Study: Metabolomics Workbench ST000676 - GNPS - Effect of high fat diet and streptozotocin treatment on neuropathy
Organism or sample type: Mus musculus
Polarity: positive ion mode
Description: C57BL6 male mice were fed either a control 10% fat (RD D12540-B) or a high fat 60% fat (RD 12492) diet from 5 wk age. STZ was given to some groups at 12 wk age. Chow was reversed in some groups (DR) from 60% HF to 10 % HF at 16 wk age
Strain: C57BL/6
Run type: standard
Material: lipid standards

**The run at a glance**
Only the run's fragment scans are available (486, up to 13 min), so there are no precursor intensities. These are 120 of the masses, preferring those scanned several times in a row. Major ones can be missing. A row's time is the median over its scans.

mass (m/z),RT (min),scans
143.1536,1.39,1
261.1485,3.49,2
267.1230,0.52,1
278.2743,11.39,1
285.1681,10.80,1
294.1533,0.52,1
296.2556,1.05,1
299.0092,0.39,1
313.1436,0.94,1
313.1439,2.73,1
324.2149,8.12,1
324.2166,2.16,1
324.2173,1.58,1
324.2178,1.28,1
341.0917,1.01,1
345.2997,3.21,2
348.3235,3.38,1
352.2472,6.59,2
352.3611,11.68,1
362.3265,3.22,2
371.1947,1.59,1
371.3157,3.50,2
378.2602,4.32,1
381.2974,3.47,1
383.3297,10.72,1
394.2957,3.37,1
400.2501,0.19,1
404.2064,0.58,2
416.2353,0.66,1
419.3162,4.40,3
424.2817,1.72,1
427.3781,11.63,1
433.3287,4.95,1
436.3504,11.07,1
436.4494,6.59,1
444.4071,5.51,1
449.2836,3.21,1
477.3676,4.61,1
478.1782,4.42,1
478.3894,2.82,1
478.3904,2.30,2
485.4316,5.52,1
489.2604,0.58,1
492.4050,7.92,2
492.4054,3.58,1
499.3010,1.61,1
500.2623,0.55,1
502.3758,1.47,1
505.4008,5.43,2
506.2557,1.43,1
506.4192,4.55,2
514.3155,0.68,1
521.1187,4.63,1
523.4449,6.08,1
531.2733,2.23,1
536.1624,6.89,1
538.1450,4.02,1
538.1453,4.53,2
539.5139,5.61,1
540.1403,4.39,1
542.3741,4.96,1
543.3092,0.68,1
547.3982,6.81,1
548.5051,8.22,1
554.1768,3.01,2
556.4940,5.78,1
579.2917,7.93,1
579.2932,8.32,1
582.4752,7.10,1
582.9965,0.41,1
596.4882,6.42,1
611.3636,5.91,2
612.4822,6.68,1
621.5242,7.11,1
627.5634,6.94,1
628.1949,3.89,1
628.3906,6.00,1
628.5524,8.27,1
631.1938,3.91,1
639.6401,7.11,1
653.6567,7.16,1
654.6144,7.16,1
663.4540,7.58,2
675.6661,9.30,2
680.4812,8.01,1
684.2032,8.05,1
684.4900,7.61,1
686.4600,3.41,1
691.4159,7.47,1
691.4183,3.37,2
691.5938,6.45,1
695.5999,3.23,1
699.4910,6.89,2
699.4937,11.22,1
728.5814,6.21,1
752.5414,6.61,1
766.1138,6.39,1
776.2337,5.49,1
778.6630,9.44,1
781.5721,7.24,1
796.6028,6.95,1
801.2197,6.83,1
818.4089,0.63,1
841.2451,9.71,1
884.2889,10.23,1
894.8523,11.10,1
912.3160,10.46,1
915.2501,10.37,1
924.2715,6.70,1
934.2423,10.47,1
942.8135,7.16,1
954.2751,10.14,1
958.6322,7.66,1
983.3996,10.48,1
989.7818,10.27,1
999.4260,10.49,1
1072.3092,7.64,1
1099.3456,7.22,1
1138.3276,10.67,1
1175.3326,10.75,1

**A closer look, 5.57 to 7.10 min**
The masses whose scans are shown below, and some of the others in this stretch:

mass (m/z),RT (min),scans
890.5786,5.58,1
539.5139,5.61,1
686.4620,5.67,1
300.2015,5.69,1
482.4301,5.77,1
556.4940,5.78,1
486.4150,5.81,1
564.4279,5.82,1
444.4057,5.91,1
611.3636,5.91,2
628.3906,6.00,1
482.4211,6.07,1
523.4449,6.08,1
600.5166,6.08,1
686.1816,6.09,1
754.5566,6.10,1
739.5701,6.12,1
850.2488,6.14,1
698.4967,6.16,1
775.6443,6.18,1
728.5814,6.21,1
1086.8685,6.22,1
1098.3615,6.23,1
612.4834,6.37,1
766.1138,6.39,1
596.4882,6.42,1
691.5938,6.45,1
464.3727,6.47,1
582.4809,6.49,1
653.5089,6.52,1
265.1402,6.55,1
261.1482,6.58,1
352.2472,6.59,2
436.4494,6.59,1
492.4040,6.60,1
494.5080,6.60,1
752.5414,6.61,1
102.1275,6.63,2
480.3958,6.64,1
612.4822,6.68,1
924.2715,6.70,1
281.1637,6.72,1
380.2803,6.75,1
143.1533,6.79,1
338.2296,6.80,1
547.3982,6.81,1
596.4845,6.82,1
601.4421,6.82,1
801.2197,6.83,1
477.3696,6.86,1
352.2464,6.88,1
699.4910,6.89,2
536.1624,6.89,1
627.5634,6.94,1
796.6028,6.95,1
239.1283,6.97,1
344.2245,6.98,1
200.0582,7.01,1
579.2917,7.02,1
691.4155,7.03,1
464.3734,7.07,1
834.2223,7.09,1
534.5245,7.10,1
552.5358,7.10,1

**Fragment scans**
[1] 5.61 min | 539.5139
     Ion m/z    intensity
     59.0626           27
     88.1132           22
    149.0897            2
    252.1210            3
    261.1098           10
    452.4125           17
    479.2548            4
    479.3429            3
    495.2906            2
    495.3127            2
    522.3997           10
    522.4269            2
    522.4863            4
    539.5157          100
Precursor loses NH3 to 522.4863. By mass alone: 88.1132 C5H14N+. Formula: undetermined. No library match.

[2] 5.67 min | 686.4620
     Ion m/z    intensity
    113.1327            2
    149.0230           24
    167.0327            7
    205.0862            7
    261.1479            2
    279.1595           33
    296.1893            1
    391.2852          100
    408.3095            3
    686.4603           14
Tentative composition C40H64NO8+. This ion alone may not settle the call. Estimated probability 0.67.
Peak assignments: 149.0230 = C8H5O3+ | 167.0327 = C8H7O4+ | 205.0862 = C12H13O3+ | 279.1595 = C16H23O4+ | 391.2852 = C24H39O4+ | 686.4603 = C40H64NO8+ (precursor)

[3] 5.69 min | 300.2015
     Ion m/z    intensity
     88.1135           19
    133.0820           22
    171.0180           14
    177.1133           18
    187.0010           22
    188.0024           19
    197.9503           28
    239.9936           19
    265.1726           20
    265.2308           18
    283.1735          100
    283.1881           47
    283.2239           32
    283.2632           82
Precursor loses NH3 to 283.1735. By mass alone: 88.1135 C5H14N+. Formula: undetermined. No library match.

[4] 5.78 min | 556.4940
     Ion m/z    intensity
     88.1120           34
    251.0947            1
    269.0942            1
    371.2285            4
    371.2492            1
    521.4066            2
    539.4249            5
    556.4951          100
By mass alone: 88.1120 C5H14N+. Tentative formulas, best first: C33H66NO5+ 0.22. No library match.

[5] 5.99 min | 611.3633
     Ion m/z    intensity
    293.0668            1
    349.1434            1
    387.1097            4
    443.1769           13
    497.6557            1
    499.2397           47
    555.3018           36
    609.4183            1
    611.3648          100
Tentative composition C40H52O3P+. Estimated probability 0.66. Class: Benzene and substituted derivatives.
Possible structures for C40H51O3P [M+H]+ (probability): CC(C)(C)c1ccc(OP(Oc2ccc(-c3ccccc3)cc2)Oc2ccc(C(C)(C)C)cc2C(C)(C)C)c(C(C)(C)C)c1 (in silico) 10% | none of these 90%
Peak assignments: 387.1097 = C24H20O3P+ | 443.1769 = C28H28O3P+ | 499.2397 = C32H36O3P+ | 555.3018 = C36H44O3P+ (C4H8 lost) | 611.3648 = C40H52O3P+ (precursor)

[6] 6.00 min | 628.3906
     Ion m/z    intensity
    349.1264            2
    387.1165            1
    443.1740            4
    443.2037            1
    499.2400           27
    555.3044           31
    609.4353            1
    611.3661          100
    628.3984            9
Precursor loses NH3 to 611.3661. Tentative formulas, best first: C39H51FN3O3+ 0.09. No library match.

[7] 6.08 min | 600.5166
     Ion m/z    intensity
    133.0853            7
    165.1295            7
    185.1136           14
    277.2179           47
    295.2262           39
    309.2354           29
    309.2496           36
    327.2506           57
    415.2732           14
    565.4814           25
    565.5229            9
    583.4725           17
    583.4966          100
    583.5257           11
Ion C35H70NO6+, likely [M+NH4]+ of C35H66O6; structure open. Estimated probability 0.71.
Peak assignments: 277.2179 = C18H29O2+ | 295.2262 = C18H31O3+ | 327.2506 = C19H35O4+ | 565.4814 = C35H65O5+ (H2O + NH3 lost) | 583.4966 = C35H67O6+ (NH3 lost)

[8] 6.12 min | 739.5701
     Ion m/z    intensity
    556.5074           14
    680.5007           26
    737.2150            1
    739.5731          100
Ion C40H81N2NaO6P+, likely [M+Na]+ of C40H81N2O6P; structure open. Estimated probability 0.89. Class: Sphingolipids.
Peak assignments: 680.5007 = C37H72NNaO6P+ (C3H9N lost) | 739.5731 = C40H81N2NaO6P+ (precursor)

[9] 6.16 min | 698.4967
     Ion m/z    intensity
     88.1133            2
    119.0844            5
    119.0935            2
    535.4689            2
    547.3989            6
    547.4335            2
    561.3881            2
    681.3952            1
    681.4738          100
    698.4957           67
Tentative composition C42H68NO7+. Estimated probability 0.58.
Possible structures for C42H64O7 [M+NH4]+ (probability): CCCCCCCCCCCCCCCCCC(=O)OCC(O)C1OC(c2ccc(C)c(C)c2)OC2COC(c3ccc(C)c(C)c3)OC21 14% | none of these 86%
Peak assignments: 119.0844 = C9H11+ | 547.3989 = C33H55O6+ | 681.4738 = C42H65O7+ (NH3 lost) | 698.4957 = C42H68NO7+ (precursor)

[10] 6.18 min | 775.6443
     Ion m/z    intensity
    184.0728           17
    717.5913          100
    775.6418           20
Tentative composition C42H88N4O6P+. This ion alone may not settle the call. Estimated probability 0.60.
Peak assignments: 717.5913 = C40H82N2O6P+ (C2H6N2 lost) | 775.6418 = C42H88N4O6P+ (precursor)

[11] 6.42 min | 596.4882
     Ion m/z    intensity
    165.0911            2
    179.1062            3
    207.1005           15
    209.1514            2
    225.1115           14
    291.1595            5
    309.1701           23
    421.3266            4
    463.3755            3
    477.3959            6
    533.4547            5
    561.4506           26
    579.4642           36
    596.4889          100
Tentative composition C35H66NO6+. Estimated probability 0.66.
Peak assignments: 165.0911 = C10H13O2+ | 179.1062 = C11H15O2+ | 207.1005 = C12H15O3+ | 209.1514 = C13H21O2+ | 225.1115 = C12H17O4+ | 291.1595 = C17H23O4+ | 309.1701 = C17H25O5+ | 421.3266 = C26H45O4+ | 463.3755 = C29H51O4+ | 477.3959 = C30H53O4+ | 533.4547 = C34H61O4+ (CH5NO2 lost) | 561.4506 = C35H61O5+ (H2O + NH3 lost) | 579.4642 = C35H63O6+ (NH3 lost) | 596.4889 = C35H66NO6+ (precursor)

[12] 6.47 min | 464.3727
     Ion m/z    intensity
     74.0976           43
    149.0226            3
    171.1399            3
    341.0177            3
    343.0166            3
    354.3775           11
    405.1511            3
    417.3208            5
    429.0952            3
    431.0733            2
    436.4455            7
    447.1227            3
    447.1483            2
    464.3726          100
Tentative composition C28H50NO4+. A better scan would help confirm this. Estimated probability 0.73.
Peak assignments: 74.0976 = C4H12N+ | 149.0226 = C8H5O3+ | 464.3726 = C28H50NO4+ (precursor)

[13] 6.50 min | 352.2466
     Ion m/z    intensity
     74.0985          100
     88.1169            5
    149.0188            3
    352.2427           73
Ion formula C20H34NO4+; adduct and structure open. A better scan would help confirm this.

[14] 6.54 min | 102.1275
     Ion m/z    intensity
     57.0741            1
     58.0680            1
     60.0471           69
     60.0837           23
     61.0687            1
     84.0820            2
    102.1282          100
Tentative composition C6H16N+.

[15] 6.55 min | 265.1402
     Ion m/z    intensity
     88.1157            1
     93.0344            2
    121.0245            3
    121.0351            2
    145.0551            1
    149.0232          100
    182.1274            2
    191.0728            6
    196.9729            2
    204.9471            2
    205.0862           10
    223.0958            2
Tentatively CCCCOC(=O)c1ccccc1C(=O)OCCC or a related isomer (C15H20O4, [M+H]+). Estimated probability 0.51. Class: Benzene and substituted derivatives.
Possible structures for C15H20O4 [M+H]+ (probability): CCCCOC(=O)c1ccccc1C(=O)OCCC 26% | none of these 74%
Peak assignments: 149.0232 = C8H5O3+ | 205.0862 = C12H13O3+ (C3H8O lost)

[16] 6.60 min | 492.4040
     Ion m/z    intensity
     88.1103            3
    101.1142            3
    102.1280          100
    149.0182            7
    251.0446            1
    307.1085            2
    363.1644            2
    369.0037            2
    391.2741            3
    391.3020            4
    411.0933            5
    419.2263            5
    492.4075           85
Tentative composition C30H54NO4+. A better scan would help confirm this. Estimated probability 0.74.
Peak assignments: 102.1280 = C6H16N+ | 492.4075 = C30H54NO4+ (precursor)

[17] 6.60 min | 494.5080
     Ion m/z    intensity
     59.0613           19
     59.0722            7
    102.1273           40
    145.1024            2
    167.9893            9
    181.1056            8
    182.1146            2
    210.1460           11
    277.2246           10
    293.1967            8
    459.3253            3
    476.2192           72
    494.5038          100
By mass alone: 102.1273 C6H16N+, 59.0613 C2H7N2+. Formula: undetermined. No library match.

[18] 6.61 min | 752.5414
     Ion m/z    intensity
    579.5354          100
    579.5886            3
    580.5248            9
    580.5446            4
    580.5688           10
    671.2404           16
Tentative formulas, best first: C39H79NO10P+ 0.16. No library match.

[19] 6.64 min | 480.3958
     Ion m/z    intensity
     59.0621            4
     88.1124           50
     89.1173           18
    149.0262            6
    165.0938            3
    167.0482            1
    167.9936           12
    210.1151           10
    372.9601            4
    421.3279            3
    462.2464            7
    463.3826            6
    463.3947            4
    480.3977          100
By mass alone: 88.1124 C5H14N+, 59.0621 C2H7N2+. Formula: undetermined. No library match.

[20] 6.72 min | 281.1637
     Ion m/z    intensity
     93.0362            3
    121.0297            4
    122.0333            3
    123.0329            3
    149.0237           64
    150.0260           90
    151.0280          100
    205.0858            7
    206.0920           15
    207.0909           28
Tentative composition C16H23O4+. What was isolated is the M+2 isotope of that ion.

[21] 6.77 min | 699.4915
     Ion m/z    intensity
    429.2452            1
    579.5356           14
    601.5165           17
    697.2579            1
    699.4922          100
Ion C37H73NaO8P+, likely [M+Na]+ of C37H73O8P; structure open. Estimated probability 0.74. Class: Glycerophospholipids. A better scan would help confirm this.
Peak assignments: 579.5356 = C35H72NaO4+ | 601.5165 = C37H70NaO4+ (H3PO4 lost) | 699.4922 = C37H73NaO8P+ (precursor)

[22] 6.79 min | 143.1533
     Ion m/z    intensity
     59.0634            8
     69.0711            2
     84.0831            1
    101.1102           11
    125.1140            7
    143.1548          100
Tentative composition C8H19N2+.

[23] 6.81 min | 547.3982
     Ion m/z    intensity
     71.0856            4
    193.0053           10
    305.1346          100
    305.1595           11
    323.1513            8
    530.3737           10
Ion C33H55O6+, likely [M+H]+ of C33H54O6; structure open. Estimated probability 0.92. Class: Benzene and substituted derivatives. A better scan would help confirm this.
Possible structures for C33H54O6 [M+H]+ (probability): trioctyl benzene-1,2,4-tricarboxylate, CCCCCCCCOC(=O)c1ccc(C(=O)OCCCCCCCC)c(C(=O)OCCCCCCCC)c1 17% | Tris(2-ethylhexyl)trimellitate, CCCCC(CC)COC(=O)c1ccc(C(=O)OCC(CC)CCCC)c(C(=O)OCC(CC)CCCC)c1 11% | tris(6-methylheptyl) benzene-1,2,4-tricarboxylate, CC(C)CCCCCOC(=O)c1ccc(C(=O)OCCCCCC(C)C)c(C(=O)OCCCCCC(C)C)c1 8% | trioctan-2-yl benzene-1,2,4-tricarboxylate, CCCCCCC(C)OC(=O)c1ccc(C(=O)OC(C)CCCCCC)c(C(=O)OC(C)CCCCCC)c1 3% | none of these 61%
Peak assignments: 305.1346 = C17H21O5+ | 323.1513 = C17H23O6+

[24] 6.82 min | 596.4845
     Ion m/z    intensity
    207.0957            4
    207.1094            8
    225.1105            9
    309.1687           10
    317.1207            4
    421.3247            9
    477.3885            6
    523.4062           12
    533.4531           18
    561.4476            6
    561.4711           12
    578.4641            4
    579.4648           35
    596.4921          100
Precursor loses H2O + NH3 to 561.4476. Formula: undetermined. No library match.

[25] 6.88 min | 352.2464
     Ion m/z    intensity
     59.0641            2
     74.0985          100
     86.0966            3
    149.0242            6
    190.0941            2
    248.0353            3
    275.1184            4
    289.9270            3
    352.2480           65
Ion formula C20H34NO4+; adduct and structure open. A better scan would help confirm this.

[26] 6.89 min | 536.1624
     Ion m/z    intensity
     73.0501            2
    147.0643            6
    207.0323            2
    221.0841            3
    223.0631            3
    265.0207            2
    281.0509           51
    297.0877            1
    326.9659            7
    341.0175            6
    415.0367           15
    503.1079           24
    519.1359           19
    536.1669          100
Reads as siloxane background ion. Estimated probability 0.95.

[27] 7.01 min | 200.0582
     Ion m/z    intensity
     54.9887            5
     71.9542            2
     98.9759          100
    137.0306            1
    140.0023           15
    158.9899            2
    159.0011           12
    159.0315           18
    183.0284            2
Likely calcium adduct ion: CaC5H15NO3Na+. Estimated probability 0.61.

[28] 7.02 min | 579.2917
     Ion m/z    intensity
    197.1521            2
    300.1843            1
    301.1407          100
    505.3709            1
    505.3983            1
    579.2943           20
Tentative composition C32H44NaO8+. Estimated probability 0.73.

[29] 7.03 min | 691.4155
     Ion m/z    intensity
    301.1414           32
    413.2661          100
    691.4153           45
Tentative composition C40H60NaO8+. A better scan would help confirm this. Estimated probability 0.73.

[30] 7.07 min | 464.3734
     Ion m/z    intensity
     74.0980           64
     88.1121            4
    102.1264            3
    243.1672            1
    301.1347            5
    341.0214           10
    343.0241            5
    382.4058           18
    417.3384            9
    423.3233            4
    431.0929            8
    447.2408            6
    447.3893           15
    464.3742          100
Tentative composition C28H50NO4+. Estimated probability 0.73. Class: Steroids and steroid derivatives. A better scan would help confirm this.
Peak assignments: 74.0980 = C4H12N+ | 88.1121 = C5H14N+ | 102.1264 = C6H16N+ | 417.3384 = C27H45O3+ (CH5NO lost) | 464.3742 = C28H50NO4+ (precursor)

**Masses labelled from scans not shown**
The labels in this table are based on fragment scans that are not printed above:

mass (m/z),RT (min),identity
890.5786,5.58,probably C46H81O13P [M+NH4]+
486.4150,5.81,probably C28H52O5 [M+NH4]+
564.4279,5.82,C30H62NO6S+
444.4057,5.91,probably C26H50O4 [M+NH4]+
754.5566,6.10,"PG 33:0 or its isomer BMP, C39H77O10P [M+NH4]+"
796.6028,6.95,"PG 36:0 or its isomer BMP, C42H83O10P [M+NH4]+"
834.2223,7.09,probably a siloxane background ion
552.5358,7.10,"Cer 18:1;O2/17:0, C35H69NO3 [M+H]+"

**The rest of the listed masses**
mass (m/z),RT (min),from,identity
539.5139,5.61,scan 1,unknown
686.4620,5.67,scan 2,tentatively C40H64NO8+
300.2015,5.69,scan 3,unknown
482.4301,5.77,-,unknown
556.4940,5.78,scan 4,unknown
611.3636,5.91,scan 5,tentatively C40H52O3P+
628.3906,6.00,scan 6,unknown
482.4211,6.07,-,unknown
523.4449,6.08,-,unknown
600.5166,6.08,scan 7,probably C35H66O6 [M+NH4]+
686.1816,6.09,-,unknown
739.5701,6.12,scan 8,probably C40H81N2O6P [M+Na]+
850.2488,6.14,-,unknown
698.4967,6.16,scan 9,tentatively C42H68NO7+
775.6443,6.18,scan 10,tentatively C42H88N4O6P+
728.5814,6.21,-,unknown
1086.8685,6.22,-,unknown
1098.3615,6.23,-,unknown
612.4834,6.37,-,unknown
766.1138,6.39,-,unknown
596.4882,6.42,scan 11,tentatively C35H66NO6+
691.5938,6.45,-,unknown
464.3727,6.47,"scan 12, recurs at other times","tentatively C28H50NO4+ (perhaps background, or a peak's tail)"
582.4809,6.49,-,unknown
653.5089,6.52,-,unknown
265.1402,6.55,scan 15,"tentatively CCCCOC(=O)c1ccccc1C(=O)OCCC or an isomer, C15H20O4 [M+H]+, usually a lab contaminant"
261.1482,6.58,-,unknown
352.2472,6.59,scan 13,probably C20H34NO4+
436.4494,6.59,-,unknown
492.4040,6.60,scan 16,tentatively C30H54NO4+
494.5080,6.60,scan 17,unknown
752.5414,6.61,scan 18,unknown
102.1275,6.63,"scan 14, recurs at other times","tentatively C6H16N+ (perhaps background, or a peak's tail)"
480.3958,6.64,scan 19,unknown
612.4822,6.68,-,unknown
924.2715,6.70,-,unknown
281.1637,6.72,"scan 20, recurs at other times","perhaps an isotope peak of C16H23O4+ (perhaps background, or a peak's tail)"
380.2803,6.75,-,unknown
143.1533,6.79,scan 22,tentatively C8H19N2+
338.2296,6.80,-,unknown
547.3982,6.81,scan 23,probably C33H54O6 [M+H]+
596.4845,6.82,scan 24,unknown
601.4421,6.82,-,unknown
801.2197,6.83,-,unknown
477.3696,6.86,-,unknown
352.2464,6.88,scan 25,probably C20H34NO4+
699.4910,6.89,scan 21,probably C37H73O8P [M+Na]+
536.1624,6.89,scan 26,probably a siloxane background ion
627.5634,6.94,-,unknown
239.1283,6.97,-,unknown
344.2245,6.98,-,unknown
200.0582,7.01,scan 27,probably a calcium adduct ion
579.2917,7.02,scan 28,tentatively C32H44NaO8+
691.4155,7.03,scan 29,tentatively C40H60NaO8+
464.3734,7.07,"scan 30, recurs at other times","tentatively C28H50NO4+ (perhaps background, or a peak's tail)"
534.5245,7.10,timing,probably [M+H-H2O]+ of the molecule that gives 552.5358 (Cer 18:1;O2/17:0)

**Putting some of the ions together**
- At 7.10 min, 2 masses probably come from one molecule, Cer 18:1;O2/17:0 (C35H69NO3): 552.5358 [M+H]+ and 534.5245 [M+H-H2O]+.